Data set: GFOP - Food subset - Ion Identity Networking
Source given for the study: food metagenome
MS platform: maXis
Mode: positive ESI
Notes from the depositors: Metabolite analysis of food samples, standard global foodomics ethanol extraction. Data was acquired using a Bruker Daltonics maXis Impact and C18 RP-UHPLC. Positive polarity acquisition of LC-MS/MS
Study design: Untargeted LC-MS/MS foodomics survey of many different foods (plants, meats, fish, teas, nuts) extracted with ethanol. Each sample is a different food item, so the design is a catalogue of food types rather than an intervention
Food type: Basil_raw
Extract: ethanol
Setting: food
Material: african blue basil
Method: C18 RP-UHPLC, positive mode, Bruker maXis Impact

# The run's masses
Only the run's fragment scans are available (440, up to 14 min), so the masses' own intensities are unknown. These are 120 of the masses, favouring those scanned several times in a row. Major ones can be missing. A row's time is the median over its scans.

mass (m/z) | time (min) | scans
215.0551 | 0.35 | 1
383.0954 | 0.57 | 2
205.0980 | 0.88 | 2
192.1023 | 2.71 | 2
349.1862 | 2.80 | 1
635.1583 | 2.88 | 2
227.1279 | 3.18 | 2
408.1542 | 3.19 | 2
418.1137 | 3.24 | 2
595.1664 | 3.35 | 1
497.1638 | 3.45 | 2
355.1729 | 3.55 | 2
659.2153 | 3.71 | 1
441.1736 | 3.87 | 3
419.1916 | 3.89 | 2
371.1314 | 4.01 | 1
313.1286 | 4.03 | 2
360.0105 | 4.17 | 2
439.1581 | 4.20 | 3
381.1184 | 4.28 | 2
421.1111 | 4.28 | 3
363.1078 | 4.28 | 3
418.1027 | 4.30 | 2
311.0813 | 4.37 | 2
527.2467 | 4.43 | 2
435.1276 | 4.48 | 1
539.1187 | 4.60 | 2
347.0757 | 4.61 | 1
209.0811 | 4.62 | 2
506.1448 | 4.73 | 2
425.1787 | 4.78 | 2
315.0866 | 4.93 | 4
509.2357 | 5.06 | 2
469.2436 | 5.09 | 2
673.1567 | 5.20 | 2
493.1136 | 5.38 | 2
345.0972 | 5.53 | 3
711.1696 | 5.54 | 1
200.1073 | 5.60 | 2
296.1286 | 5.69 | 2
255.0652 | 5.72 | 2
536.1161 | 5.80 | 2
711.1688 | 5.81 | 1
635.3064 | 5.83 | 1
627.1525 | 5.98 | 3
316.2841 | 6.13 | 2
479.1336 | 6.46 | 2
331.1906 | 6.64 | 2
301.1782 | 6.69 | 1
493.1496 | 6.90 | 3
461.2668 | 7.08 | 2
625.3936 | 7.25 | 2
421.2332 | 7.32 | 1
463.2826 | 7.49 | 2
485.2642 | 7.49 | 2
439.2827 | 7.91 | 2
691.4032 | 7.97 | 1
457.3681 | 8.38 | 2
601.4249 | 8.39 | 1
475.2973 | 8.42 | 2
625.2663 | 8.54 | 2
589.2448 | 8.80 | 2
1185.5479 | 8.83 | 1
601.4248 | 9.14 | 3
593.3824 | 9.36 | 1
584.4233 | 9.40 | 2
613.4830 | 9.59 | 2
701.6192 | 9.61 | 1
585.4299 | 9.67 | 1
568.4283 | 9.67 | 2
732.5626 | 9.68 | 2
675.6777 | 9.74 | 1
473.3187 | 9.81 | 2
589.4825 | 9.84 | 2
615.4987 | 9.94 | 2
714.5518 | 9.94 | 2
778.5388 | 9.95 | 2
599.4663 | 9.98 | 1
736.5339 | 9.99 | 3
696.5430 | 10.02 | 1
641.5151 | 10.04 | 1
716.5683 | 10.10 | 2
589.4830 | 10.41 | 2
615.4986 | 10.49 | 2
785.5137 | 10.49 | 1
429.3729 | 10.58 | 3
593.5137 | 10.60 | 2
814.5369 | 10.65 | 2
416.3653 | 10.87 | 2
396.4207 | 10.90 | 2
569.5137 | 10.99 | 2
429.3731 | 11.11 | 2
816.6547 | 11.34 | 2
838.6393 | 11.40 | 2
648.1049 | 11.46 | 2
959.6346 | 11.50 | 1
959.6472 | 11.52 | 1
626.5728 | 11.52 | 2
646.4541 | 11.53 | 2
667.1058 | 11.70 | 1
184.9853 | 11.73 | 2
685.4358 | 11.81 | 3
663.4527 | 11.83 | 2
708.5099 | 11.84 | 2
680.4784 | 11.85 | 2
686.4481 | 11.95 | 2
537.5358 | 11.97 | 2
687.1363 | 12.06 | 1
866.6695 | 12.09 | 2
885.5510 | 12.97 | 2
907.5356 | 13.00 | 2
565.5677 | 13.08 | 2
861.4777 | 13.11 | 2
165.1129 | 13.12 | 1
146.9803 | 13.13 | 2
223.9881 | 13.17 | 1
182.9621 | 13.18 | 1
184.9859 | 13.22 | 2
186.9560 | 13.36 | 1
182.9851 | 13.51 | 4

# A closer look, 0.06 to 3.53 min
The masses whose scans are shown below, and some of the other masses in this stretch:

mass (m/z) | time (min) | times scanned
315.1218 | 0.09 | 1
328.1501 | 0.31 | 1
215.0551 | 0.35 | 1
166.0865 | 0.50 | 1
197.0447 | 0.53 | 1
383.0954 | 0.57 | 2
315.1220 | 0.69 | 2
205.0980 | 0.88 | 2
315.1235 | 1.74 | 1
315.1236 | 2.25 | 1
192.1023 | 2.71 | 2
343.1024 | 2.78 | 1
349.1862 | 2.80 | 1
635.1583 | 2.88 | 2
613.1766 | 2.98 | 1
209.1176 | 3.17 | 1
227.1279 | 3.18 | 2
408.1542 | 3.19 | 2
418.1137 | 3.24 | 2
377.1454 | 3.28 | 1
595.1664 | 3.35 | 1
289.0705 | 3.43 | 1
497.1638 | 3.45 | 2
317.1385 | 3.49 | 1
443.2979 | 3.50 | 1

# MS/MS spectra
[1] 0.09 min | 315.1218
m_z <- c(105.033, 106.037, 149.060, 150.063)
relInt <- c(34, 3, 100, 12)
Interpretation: Likely Diethylene glycol dibenzoate, O=C(OCCOCCOC(=O)c1ccccc1)c1ccccc1 or a close isomer (C18H18O5, [M+H]+).
Peak assignments:
  105.033 C7H5O+
  149.060 C9H9O2+
Structure candidates for C18H18O5 [M+H]+, most likely first:
  Diethylene glycol dibenzoate, O=C(OCCOCCOC(=O)c1ccccc1)c1ccccc1: 42%
  something else: 58%

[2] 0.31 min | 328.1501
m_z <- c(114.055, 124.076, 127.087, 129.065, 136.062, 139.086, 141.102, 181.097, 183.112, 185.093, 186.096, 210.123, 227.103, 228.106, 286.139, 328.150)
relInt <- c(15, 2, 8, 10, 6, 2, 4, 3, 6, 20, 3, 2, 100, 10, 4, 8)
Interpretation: Ion formula C14H22N3O6+; adduct and structure open.
Peak assignments:
  114.055 C5H8NO2+
  127.087 C6H11N2O+
  185.093 C8H13N2O3+
  227.103 C10H15N2O4+
  328.150 precursor

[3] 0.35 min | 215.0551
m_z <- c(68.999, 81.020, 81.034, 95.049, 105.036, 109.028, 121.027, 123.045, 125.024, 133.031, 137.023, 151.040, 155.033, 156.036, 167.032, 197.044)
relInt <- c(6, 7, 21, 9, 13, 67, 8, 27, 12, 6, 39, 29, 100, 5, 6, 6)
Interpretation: Ion C9H11O6+, likely [M+H]+ of C9H10O6; structure open.
Peak assignments:
  81.034 C5H5O+
  95.049 C6H7O+
  109.028 C6H5O2+
  125.024 C6H5O3+ loss of C3H6O3
  137.023 C7H5O3+ loss of C2H6O3
  151.040 C8H7O3+ loss of CH2O2 + H2O
  155.033 C7H7O4+ loss of C2H4O2

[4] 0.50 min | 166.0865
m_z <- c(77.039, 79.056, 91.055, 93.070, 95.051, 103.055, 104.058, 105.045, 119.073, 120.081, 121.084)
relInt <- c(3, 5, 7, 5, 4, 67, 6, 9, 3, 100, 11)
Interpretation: C9H11NO2, seen as [M+H]+. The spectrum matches Phenylalanine, NC(Cc1ccccc1)C(=O)O (MSI level 2).
Peak assignments:
  91.055 C7H7+ benzyl/tropylium
  93.070 C7H9+ from *Cc1ccccc1
  103.055 C8H7+ loss of CH5NO2
  120.081 C8H10N+ phenylalanine immonium

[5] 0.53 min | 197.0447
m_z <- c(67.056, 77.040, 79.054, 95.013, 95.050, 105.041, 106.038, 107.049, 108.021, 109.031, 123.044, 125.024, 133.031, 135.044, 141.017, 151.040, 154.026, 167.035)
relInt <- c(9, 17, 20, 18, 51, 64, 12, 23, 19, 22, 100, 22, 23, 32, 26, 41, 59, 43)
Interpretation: Ion C9H9O5+, likely [M+H]+ of C9H8O5; structure open.
Peak assignments:
  79.054 C6H7+
  95.013 C5H3O2+
  107.049 C7H7O+ loss of C2H2O4
  108.021 C6H4O2+•
  123.044 C7H7O2+ loss of C2H2O3
  125.024 C6H5O3+ loss of C3H4O2
  135.044 C8H7O2+ loss of CH2O3
  151.040 C8H7O3+ loss of CH2O2
  154.026 C7H6O4+•
  167.035 C8H7O4+ loss of CH2O

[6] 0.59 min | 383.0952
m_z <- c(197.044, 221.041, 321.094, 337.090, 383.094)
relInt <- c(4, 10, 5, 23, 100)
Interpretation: Ion formula probably C15H20NaO10+.
Peak assignments:
  197.044 C9H9O5+
  321.094 C14H18NaO7+ loss of CH2O3
  337.090 C14H18NaO8+ loss of CH2O2
  383.094 precursor
Structure candidates for C15H20O10 [M+Na]+, most likely first:
  6'-Methoxypolygoacetophenoside, COc1cc(O)c(OC2OC(CO)C(O)C(O)C2O)c(O)c1C(C)=O: 11%
  something else: 89%

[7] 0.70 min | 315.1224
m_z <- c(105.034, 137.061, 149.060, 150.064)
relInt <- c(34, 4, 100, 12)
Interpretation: Likely Diethylene glycol dibenzoate, O=C(OCCOCCOC(=O)c1ccccc1)c1ccccc1 or a close isomer (C18H18O5, [M+H]+).
Peak assignments:
  105.034 C7H5O+
  149.060 C9H9O2+
Structure candidates for C18H18O5 [M+H]+, most likely first:
  Diethylene glycol dibenzoate, O=C(OCCOCCOC(=O)c1ccccc1)c1ccccc1: 42%
  something else: 58%

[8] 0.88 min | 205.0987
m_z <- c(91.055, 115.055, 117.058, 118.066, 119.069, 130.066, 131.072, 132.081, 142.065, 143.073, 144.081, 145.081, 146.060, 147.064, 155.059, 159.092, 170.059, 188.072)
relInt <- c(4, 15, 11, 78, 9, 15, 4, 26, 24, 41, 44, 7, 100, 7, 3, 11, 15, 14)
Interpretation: Ion C11H13N2O2+, likely [M+H]+ of C11H12N2O2; structure open.
Peak assignments:
  91.055 C7H7+
  115.055 C9H7+ loss of C2H6N2O2
  117.058 C8H7N+•
  118.066 C8H8N+ loss of C3H5NO2
  130.066 C9H8N+ loss of C2H5NO2
  132.081 C9H10N+ loss of C2H3NO2
  142.065 C10H8N+ loss of CH5NO2
  143.073 C10H9N+•
  144.081 C10H10N+ loss of CH3NO2
  146.060 C9H8NO+ loss of C2H5NO
  159.092 C10H11N2+ loss of CH2O2
  188.072 C11H10NO2+ loss of NH3
Structure candidates for C11H12N2O2 [M+H]+, most likely first:
  Tryptophan, NC(Cc1c[nH]c2ccccc12)C(=O)O: 22%
  something else: 78%

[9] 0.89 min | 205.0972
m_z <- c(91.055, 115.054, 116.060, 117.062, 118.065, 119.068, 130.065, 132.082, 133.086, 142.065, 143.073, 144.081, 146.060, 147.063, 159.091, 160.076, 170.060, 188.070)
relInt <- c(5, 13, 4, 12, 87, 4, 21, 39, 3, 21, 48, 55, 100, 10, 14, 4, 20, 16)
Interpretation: Level 2: Tryptophan | C11H12N2O2 | [M+H]+ | NC(Cc1c[nH]c2ccccc12)C(=O)O.
Peak assignments:
  91.055 C7H7+
  115.054 C9H7+ loss of C2H6N2O2
  118.065 C8H8N+ from *c1c[nH]c2ccccc12
  130.065 C9H8N+ indolylmethyl (quinolinium)
  132.082 C9H10N+ from *Cc1c[nH]c2ccccc12
  142.065 C10H8N+ loss of CH5NO2
  143.073 C10H9N+•
  144.081 C10H10N+ loss of CH3NO2
  146.060 C9H8NO+ loss of C2H5NO
  159.091 C10H11N2+ tryptophan immonium
  170.060 C11H8NO+ loss of H2O + NH3

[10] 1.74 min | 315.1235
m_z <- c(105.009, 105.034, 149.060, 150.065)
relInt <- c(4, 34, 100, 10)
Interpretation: Likely Diethylene glycol dibenzoate, O=C(OCCOCCOC(=O)c1ccccc1)c1ccccc1 or a close isomer (C18H18O5, [M+H]+).
Peak assignments:
  105.034 C7H5O+
  149.060 C9H9O2+
Structure candidates for C18H18O5 [M+H]+, most likely first:
  Diethylene glycol dibenzoate, O=C(OCCOCCOC(=O)c1ccccc1)c1ccccc1: 42%
  something else: 58%

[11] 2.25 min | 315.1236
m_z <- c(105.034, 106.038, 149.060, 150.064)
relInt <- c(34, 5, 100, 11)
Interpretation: Likely Diethylene glycol dibenzoate, O=C(OCCOCCOC(=O)c1ccccc1)c1ccccc1 or a close isomer (C18H18O5, [M+H]+).
Peak assignments:
  105.034 C7H5O+
  149.060 C9H9O2+
Structure candidates for C18H18O5 [M+H]+, most likely first:
  Diethylene glycol dibenzoate, O=C(OCCOCCOC(=O)c1ccccc1)c1ccccc1: 42%
  something else: 58%

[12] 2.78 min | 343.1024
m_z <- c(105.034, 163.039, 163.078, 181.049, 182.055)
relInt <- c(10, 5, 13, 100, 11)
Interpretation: Ion C15H19O9+, likely [M+H]+ of C15H18O9; structure open.
Peak assignments:
  105.034 C7H5O+
  163.039 C9H7O3+
  181.049 C9H9O4+

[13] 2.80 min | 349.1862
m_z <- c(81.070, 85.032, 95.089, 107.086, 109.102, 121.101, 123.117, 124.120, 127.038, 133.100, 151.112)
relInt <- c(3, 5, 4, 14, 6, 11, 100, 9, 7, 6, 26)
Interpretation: Ion formula probably C16H29O8+.
Peak assignments:
  107.086 C8H11+
  109.102 C8H13+
  121.101 C9H13+
  123.117 C9H15+
  151.112 C10H15O+
Structure candidates for C16H28O8 [M+H]+, most likely first:
  2,5,7-Fenchanetriol 2-O-b-glucoside, CC1(C)C2C(O)CC(C)(C2O)C1OC1OC(CO)C(O)C(O)C1O: 9%
  CC(=CCC(O)C=CC(C)OC1OC(CO)C(O)C(O)C1O)CO: 5%
  CC(=CCCC(C)CCO)C(=O)OC1OC(CO)C(O)C(O)C1O: 5%
  Nepetariaside, CC(COC1OC(CO)C(O)C(O)C1O)C1CCC(C)C1C(=O)O: 4%
  something else: 77%

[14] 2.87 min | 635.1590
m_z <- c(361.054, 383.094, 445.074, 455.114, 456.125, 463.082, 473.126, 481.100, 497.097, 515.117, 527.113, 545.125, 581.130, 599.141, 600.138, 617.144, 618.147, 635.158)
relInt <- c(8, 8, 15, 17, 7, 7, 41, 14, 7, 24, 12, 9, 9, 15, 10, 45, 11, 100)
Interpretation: Ion C27H32NaO16+, likely [M+Na]+ of C27H32O16; structure open.
Peak assignments:
  361.054 C15H14NaO9+
  383.094 C24H15O5+
  445.074 C19H18NaO11+
  473.126 C18H26NaO13+
  481.100 C21H21O13+
  635.158 precursor
Structure candidates for C27H32O16 [M+Na]+, most likely first:
  O=C1CC(O)(c2ccc(O)cc2)Oc2c1c(O)c(C1OC(CO)C(O)C(O)C1O)c(O)c2C1OC(CO)C(O)C(O)C1O: 8%
  O=C(CC(=O)c1c(O)c(C2OC(CO)C(O)C(O)C2O)c(O)c(C2OC(CO)C(O)C(O)C2O)c1O)c1ccc(O)cc1: 6%
  something else: 86%

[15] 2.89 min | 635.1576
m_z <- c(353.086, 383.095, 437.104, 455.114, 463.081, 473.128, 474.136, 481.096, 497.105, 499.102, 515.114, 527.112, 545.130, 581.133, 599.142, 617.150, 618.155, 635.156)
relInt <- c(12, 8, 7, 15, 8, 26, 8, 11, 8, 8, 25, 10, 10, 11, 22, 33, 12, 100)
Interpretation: Ion C27H32NaO16+, likely [M+Na]+ of C27H32O16; structure open.
Peak assignments:
  383.095 C15H20NaO10+
  473.128 C18H26NaO13+
  481.096 C19H22NaO13+
  497.105 C23H22NaO11+
  617.150 C27H30NaO15+ loss of H2O
  635.156 precursor
Structure candidates for C27H32O16 [M+Na]+, most likely first:
  O=C1CC(O)(c2ccc(O)cc2)Oc2c1c(O)c(C1OC(CO)C(O)C(O)C1O)c(O)c2C1OC(CO)C(O)C(O)C1O: 8%
  O=C(CC(=O)c1c(O)c(C2OC(CO)C(O)C(O)C2O)c(O)c(C2OC(CO)C(O)C(O)C2O)c1O)c1ccc(O)cc1: 6%
  something else: 86%

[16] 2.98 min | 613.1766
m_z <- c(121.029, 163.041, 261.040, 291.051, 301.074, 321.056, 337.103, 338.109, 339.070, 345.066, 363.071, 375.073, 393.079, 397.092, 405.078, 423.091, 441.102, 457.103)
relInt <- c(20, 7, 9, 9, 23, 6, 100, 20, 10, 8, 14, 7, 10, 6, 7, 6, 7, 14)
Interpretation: Ion formula C27H33O16+; adduct and structure open. A better scan would help confirm this.

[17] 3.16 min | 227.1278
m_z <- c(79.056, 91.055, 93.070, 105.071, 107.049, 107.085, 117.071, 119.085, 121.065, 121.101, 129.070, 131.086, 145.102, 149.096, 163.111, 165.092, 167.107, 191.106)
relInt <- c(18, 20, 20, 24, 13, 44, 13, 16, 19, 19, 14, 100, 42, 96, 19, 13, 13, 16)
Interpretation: [M+H]+ of 12-hydroxyjasmonic acid (C12H18O4); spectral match. C(O)CC=CCC1C(=O)CCC1CC(=O)O.
Peak assignments:
  91.055 C7H7+
  93.070 C7H9+
  105.071 C8H9+
  107.049 C7H7O+
  107.085 C8H11+
  117.071 C9H9+
  119.085 C9H11+
  121.065 C8H9O+
  121.101 C9H13+
  129.070 C10H9+
  131.086 C10H11+
  145.102 C11H13+
  149.096 C10H13O+ loss of C2H6O3
  165.092 C10H13O2+ loss of C2H6O2
  167.107 C10H15O2+ from *C1CCC(=O)C1CC=CCCO
  191.106 C12H15O2+ loss of 2 H2O

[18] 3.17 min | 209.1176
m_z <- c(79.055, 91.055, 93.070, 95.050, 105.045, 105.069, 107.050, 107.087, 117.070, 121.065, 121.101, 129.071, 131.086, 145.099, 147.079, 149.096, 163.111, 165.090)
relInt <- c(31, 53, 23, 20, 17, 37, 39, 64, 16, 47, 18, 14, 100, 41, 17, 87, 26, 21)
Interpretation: Comes out with scan 17, and together they fit one molecule, C12H18O4, as [M+H]+ there and [M+H-H2O]+ here. So this ion is probably C12H17O3+.
Peak assignments:
  79.055 C6H7+
  91.055 C7H7+
  93.070 C7H9+
  95.050 C6H7O+
  105.069 C8H9+
  107.087 C8H11+
  117.070 C9H9+ loss of C3H8O3
  121.065 C8H9O+ loss of C4H8O2
  121.101 C9H13+ loss of C3H4O3
  129.071 C10H9+
  131.086 C10H11+ loss of C2H6O3
  149.096 C10H13O+ loss of C2H4O2
  163.111 C11H15O+ loss of CH2O2

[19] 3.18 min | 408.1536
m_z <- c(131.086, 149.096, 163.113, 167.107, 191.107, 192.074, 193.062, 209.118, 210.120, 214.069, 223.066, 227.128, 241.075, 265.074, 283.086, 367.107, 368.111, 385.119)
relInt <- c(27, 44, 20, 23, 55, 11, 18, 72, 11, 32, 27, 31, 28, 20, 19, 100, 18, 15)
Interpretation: Small ions: 163.113 C11H15O+, 131.086 C10H11+.

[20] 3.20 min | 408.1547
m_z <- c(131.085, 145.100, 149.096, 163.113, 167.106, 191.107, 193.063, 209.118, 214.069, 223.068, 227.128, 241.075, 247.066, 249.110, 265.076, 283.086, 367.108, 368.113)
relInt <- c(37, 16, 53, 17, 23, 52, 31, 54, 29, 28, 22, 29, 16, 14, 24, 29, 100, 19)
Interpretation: Unassigned.

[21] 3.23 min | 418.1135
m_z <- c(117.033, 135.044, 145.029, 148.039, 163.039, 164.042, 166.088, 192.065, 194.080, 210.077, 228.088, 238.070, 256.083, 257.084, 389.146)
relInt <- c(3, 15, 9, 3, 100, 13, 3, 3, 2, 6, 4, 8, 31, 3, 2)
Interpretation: Ion formula probably C20H20NO9+.
Peak assignments:
  135.044 C8H7O2+
  145.029 C9H5O2+
  163.039 C9H7O3+
  210.077 C10H12NO4+
  256.083 C11H14NO6+

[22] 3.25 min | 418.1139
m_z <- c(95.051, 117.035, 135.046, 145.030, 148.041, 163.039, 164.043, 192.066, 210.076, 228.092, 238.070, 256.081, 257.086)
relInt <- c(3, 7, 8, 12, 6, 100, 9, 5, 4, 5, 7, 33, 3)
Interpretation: Ion formula probably C20H20NO9+.
Peak assignments:
  148.041 C8H6NO2+
  163.039 C9H7O3+
  192.066 C10H10NO3+
  210.076 C10H12NO4+

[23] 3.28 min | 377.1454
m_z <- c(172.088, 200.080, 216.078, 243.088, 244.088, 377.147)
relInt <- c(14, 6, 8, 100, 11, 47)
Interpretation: [M+H]+ of C17H20N4O6: Riboflavin, Cc1cc2nc3c(=O)[nH]c(=O)nc-3n(CC(O)C(O)C(O)CO)c2cc1C.
Peak assignments:
  172.088 C10H10N3+
  216.078 C11H10N3O2+
  377.147 precursor
Structure candidates for C17H20N4O6 [M+H]+, most likely first:
  Riboflavin, Cc1cc2nc3c(=O)[nH]c(=O)nc-3n(CC(O)C(O)C(O)CO)c2cc1C: 95%
  something else: 5%

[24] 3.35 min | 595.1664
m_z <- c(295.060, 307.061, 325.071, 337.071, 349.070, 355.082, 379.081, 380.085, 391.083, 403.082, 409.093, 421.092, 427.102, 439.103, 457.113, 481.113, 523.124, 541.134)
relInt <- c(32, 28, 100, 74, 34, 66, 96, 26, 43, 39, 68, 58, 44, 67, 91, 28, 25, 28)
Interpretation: Level 2: Vicenin 2 | C27H30O15 | [M+H]+ | O=c1cc(-c2ccc(O)cc2)oc2c(C3OC(CO)C(O)C(O)C3O)c(O)c(C3OC(CO)C(O)C(O)C3O)c(O)c12 Could also be 5,7-dihydroxy-3-(4-hydroxyphenyl)-6,8-bis[3,4,5-trihydroxy-6-(hydroxymethyl)oxan-2-yl]chromen-4-one (O=c1c(-c2ccc(O)cc2)coc2c(C3OC(CO)C(O)C(O)C3O)c(O)c(C3OC(CO)C(O)C(O)C3O)c(O)c12).
Peak assignments:
  295.060 C17H11O5+
  307.061 C18H11O5+
  325.071 C18H13O6+
  337.071 C19H13O6+
  355.082 C19H15O7+
  427.102 C22H19O9+
  457.113 C23H21O10+
  481.113 C25H21O10+
  523.124 C27H23O11+
  541.134 C27H25O12+ loss of 3 H2O

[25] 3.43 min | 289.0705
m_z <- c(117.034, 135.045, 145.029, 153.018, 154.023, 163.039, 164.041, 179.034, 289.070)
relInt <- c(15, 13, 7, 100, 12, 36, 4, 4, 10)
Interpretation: [M+H]+ of Eriodictyol (C15H12O6); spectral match. C1C(=O)c2c(O)cc(O)cc2OC1c1ccc(O)c(O)c1 The spectrum does not separate it from O=C1c2cc(O)cc(O)c2OCC1c1ccc(O)c(O)c1.
Peak assignments:
  117.034 C8H5O+
  135.045 C8H7O2+
  145.029 C9H5O2+
  153.018 C7H5O4+
  163.039 C9H7O3+
  179.034 C9H7O4+
  289.070 precursor

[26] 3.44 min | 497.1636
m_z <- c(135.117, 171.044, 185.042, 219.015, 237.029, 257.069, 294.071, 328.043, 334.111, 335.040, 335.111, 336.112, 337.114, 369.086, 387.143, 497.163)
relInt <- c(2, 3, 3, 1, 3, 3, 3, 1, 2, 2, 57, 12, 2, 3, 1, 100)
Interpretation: Neutral formula C21H30O12 ([M+Na]+); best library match 4-Allyl-o-phenylenebis(beta-D-glucopyranoside), SMILES C=CCc1ccc(OC2OC(CO)C(O)C(O)C2O)c(OC2OC(CO)C(O)C(O)C2O)c1. Isomers are not excluded.
Peak assignments:
  171.044 C11H7O2+
  185.042 C6H10NaO5+
  335.111 C15H20NaO7+
  497.163 precursor

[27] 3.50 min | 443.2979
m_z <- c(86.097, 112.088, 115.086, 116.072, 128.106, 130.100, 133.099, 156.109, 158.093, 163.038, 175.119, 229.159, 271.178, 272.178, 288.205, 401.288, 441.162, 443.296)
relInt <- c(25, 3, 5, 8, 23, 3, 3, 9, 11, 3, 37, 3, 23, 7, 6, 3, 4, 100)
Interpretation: Ion C20H39N6O5+, likely [M+H]+ of C20H38N6O5; structure open.
Peak assignments:
  86.097 C5H12N+
  115.086 C5H11N2O+
  116.072 C5H10NO2+
  158.093 C6H12N3O2+
  175.119 C6H15N4O2+
  229.159 C16H21O+
  271.178 C12H23N4O3+
  401.288 C18H37N6O4+ loss of C2H2O
  443.296 precursor
Structure candidates for C20H38N6O5 [M+H]+, most likely first:
  Leupeptin acid, CC(=O)NC(CC(C)C)C(=O)NC(CC(C)C)C(=O)NC(CCCN=C(N)N)C(=O)O: 19%
  CCC(C)C(NC(C)=O)C(=O)NC(CC(C)C)C(=O)NC(CCCN=C(N)N)C(=O)O (in silico): 7%
  something else: 74%

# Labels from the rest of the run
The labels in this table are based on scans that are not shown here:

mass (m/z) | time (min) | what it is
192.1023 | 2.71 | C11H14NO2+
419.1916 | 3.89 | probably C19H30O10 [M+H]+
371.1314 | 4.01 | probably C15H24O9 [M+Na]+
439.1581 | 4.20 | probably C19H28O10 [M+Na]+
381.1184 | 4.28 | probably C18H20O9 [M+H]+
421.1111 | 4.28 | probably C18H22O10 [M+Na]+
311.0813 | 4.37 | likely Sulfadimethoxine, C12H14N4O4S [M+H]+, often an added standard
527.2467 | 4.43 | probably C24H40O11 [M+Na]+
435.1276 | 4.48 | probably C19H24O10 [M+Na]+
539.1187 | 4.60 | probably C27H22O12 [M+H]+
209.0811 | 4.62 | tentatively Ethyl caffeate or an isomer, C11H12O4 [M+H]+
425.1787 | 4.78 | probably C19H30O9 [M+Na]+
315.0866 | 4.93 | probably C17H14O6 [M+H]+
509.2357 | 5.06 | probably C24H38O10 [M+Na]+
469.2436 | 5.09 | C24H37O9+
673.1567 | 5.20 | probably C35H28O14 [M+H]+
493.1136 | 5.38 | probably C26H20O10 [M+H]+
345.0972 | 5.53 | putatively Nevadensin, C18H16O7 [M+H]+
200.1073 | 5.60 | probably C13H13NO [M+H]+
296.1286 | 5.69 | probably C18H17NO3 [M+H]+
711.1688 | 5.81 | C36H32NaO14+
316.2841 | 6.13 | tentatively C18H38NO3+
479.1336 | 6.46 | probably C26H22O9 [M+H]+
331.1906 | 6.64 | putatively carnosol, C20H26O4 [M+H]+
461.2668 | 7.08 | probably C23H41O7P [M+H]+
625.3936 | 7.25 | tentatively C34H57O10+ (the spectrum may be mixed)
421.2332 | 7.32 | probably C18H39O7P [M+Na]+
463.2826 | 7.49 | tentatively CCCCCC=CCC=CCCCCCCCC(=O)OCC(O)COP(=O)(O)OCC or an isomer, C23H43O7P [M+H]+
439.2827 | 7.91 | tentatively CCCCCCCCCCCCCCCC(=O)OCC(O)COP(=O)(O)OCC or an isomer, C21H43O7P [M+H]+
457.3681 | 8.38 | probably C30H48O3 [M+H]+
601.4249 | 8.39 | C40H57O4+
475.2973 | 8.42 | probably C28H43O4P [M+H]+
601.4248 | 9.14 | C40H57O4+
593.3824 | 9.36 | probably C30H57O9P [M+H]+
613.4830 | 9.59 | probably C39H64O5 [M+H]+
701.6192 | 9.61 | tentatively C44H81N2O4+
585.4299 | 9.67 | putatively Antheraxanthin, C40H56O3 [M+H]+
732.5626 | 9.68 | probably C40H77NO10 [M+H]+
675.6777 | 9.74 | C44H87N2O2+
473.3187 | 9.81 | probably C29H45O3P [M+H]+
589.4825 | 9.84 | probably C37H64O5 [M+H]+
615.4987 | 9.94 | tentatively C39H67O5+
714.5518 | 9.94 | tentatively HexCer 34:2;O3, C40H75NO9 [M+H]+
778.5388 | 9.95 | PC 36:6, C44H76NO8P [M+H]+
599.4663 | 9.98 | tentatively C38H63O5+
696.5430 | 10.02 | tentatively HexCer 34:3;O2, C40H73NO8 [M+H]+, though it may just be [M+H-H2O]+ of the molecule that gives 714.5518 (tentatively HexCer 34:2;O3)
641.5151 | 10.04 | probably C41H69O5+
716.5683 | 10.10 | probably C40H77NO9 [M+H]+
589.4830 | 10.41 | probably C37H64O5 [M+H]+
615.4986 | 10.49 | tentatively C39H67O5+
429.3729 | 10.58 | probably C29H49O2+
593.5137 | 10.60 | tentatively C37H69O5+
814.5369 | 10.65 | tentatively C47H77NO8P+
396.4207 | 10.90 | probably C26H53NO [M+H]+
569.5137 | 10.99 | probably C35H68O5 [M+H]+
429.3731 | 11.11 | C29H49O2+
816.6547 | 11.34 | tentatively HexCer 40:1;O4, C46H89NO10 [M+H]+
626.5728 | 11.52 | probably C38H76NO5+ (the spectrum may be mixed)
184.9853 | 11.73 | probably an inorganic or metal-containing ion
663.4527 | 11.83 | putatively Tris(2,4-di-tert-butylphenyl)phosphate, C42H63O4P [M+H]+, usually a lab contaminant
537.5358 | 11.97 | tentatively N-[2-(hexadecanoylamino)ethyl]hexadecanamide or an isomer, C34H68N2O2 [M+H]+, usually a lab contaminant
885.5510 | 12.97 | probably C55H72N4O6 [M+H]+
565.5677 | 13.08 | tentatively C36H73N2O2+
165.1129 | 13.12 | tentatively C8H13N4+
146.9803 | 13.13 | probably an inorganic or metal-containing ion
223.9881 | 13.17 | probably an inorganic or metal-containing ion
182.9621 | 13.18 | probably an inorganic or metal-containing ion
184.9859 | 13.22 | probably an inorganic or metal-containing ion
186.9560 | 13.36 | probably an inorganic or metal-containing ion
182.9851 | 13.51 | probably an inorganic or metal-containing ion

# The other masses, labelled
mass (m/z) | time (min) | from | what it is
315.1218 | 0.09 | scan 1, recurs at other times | likely Diethylene glycol dibenzoate or an isomer, C18H18O5 [M+H]+, usually a lab contaminant (perhaps background, or a peak's tail)
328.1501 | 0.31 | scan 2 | C14H22N3O6+
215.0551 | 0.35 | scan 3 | probably C9H10O6 [M+H]+
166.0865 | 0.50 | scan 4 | putatively Phenylalanine, C9H11NO2 [M+H]+
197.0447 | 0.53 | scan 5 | probably C9H8O5 [M+H]+
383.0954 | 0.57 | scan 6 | tentatively C15H20NaO10+
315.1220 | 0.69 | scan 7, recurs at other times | likely Diethylene glycol dibenzoate or an isomer, C18H18O5 [M+H]+, usually a lab contaminant (perhaps background, or a peak's tail)
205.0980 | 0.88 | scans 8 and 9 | putatively Tryptophan, C11H12N2O2 [M+H]+
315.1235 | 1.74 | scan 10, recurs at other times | likely Diethylene glycol dibenzoate or an isomer, C18H18O5 [M+H]+, usually a lab contaminant (perhaps background, or a peak's tail)
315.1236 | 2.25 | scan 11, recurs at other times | likely Diethylene glycol dibenzoate or an isomer, C18H18O5 [M+H]+, usually a lab contaminant (perhaps background, or a peak's tail)
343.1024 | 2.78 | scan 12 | probably C15H18O9 [M+H]+
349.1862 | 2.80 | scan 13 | tentatively C16H29O8+
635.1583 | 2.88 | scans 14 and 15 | probably C27H32O16 [M+Na]+
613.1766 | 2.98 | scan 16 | probably C27H33O16+
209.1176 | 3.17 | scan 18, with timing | probably [M+H-H2O]+ of the molecule that gives 227.1279 (putatively 12-hydroxyjasmonic acid)
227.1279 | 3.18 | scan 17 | putatively 12-hydroxyjasmonic acid, C12H18O4 [M+H]+
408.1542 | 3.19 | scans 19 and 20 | no label
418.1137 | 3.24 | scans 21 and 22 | tentatively C20H20NO9+
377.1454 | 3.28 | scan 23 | Riboflavin, C17H20N4O6 [M+H]+
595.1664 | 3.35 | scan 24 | putatively Vicenin 2 or an isomer, C27H30O15 [M+H]+
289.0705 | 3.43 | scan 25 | putatively Eriodictyol or an isomer, C15H12O6 [M+H]+
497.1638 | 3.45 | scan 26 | putatively 4-Allyl-o-phenylenebis(beta-D-glucopyranoside) or an isomer, C21H30O12 [M+Na]+
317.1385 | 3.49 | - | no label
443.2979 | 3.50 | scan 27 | probably C20H38N6O5 [M+H]+
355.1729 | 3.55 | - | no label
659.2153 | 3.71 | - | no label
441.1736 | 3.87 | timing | probably [M+Na]+ of the molecule that gives 419.1916 (C19H30O10)
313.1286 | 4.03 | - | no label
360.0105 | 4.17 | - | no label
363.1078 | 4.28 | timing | probably [M+H-H2O]+ of the molecule that gives 381.1184 (C18H20O9)
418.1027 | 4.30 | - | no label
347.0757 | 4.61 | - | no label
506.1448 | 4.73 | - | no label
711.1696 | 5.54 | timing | probably [2M+Na]+ of the molecule that gives 345.0972 (putatively Nevadensin)
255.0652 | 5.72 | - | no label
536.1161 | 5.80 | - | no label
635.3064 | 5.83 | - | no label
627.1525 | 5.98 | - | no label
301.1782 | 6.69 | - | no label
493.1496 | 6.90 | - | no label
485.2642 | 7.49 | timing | probably [M+Na]+ of the molecule that gives 463.2826 (tentatively CCCCCC=CCC=CCCCCCCCC(=O)OCC(O)COP(=O)(O)OCC or an isomer)
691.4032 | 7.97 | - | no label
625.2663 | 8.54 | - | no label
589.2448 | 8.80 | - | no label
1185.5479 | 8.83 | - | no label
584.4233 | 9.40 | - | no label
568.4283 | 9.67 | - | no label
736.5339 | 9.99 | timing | probably [M+Na]+ of the molecule that gives 714.5518 (tentatively HexCer 34:2;O3)
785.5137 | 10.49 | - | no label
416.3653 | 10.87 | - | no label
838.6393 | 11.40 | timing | probably [M+Na]+ of the molecule that gives 816.6547 (tentatively HexCer 40:1;O4)
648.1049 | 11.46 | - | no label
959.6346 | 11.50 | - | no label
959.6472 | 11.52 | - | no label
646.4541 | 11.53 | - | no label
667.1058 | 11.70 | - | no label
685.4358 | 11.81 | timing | probably [M+Na]+ of the molecule that gives 663.4527 (putatively Tris(2,4-di-tert-butylphenyl)phosphate), usually a lab contaminant
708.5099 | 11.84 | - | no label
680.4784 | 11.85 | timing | probably [M+NH4]+ of the molecule that gives 663.4527 (putatively Tris(2,4-di-tert-butylphenyl)phosphate), usually a lab contaminant
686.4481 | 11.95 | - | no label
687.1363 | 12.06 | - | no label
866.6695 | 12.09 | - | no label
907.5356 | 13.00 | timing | probably [M+Na]+ of the molecule that gives 885.5510 (C55H72N4O6)
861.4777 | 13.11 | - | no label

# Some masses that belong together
- At 3.18 min, 2 masses probably come from one molecule, putatively 12-hydroxyjasmonic acid (C12H18O4): 227.1279 [M+H]+ and 209.1176 [M+H-H2O]+.
- At 3.89 min, 2 masses probably come from one molecule, C19H30O10: 419.1916 [M+H]+ and 441.1736 [M+Na]+.
- At 4.28 min, 2 masses probably come from one molecule, C18H20O9: 381.1184 [M+H]+ and 363.1078 [M+H-H2O]+.
- At 5.53 min, 2 masses probably come from one molecule, putatively Nevadensin (C18H16O7): 345.0972 [M+H]+ and 711.1696 [2M+Na]+.
- At 7.49 min, 2 masses probably come from one molecule, tentatively CCCCCC=CCC=CCCCCCCCC(=O)OCC(O)COP(=O)(O)OCC or an isomer (C23H43O7P): 463.2826 [M+H]+ and 485.2642 [M+Na]+.
- At 9.94 min, 2 masses probably come from one molecule, tentatively HexCer 34:2;O3 (C40H75NO9): 714.5518 [M+H]+ and 736.5339 [M+Na]+.
- At 11.34 min, 2 masses probably come from one molecule, tentatively HexCer 40:1;O4 (C46H89NO10): 816.6547 [M+H]+ and 838.6393 [M+Na]+.
- At 11.83 min, 3 masses probably come from one molecule, putatively Tris(2,4-di-tert-butylphenyl)phosphate (C42H63O4P), usually a lab contaminant: 663.4527 [M+H]+, 685.4358 [M+Na]+ and 680.4784 [M+NH4]+.
- At 12.97 min, 2 masses probably come from one molecule, C55H72N4O6: 885.5510 [M+H]+ and 907.5356 [M+Na]+.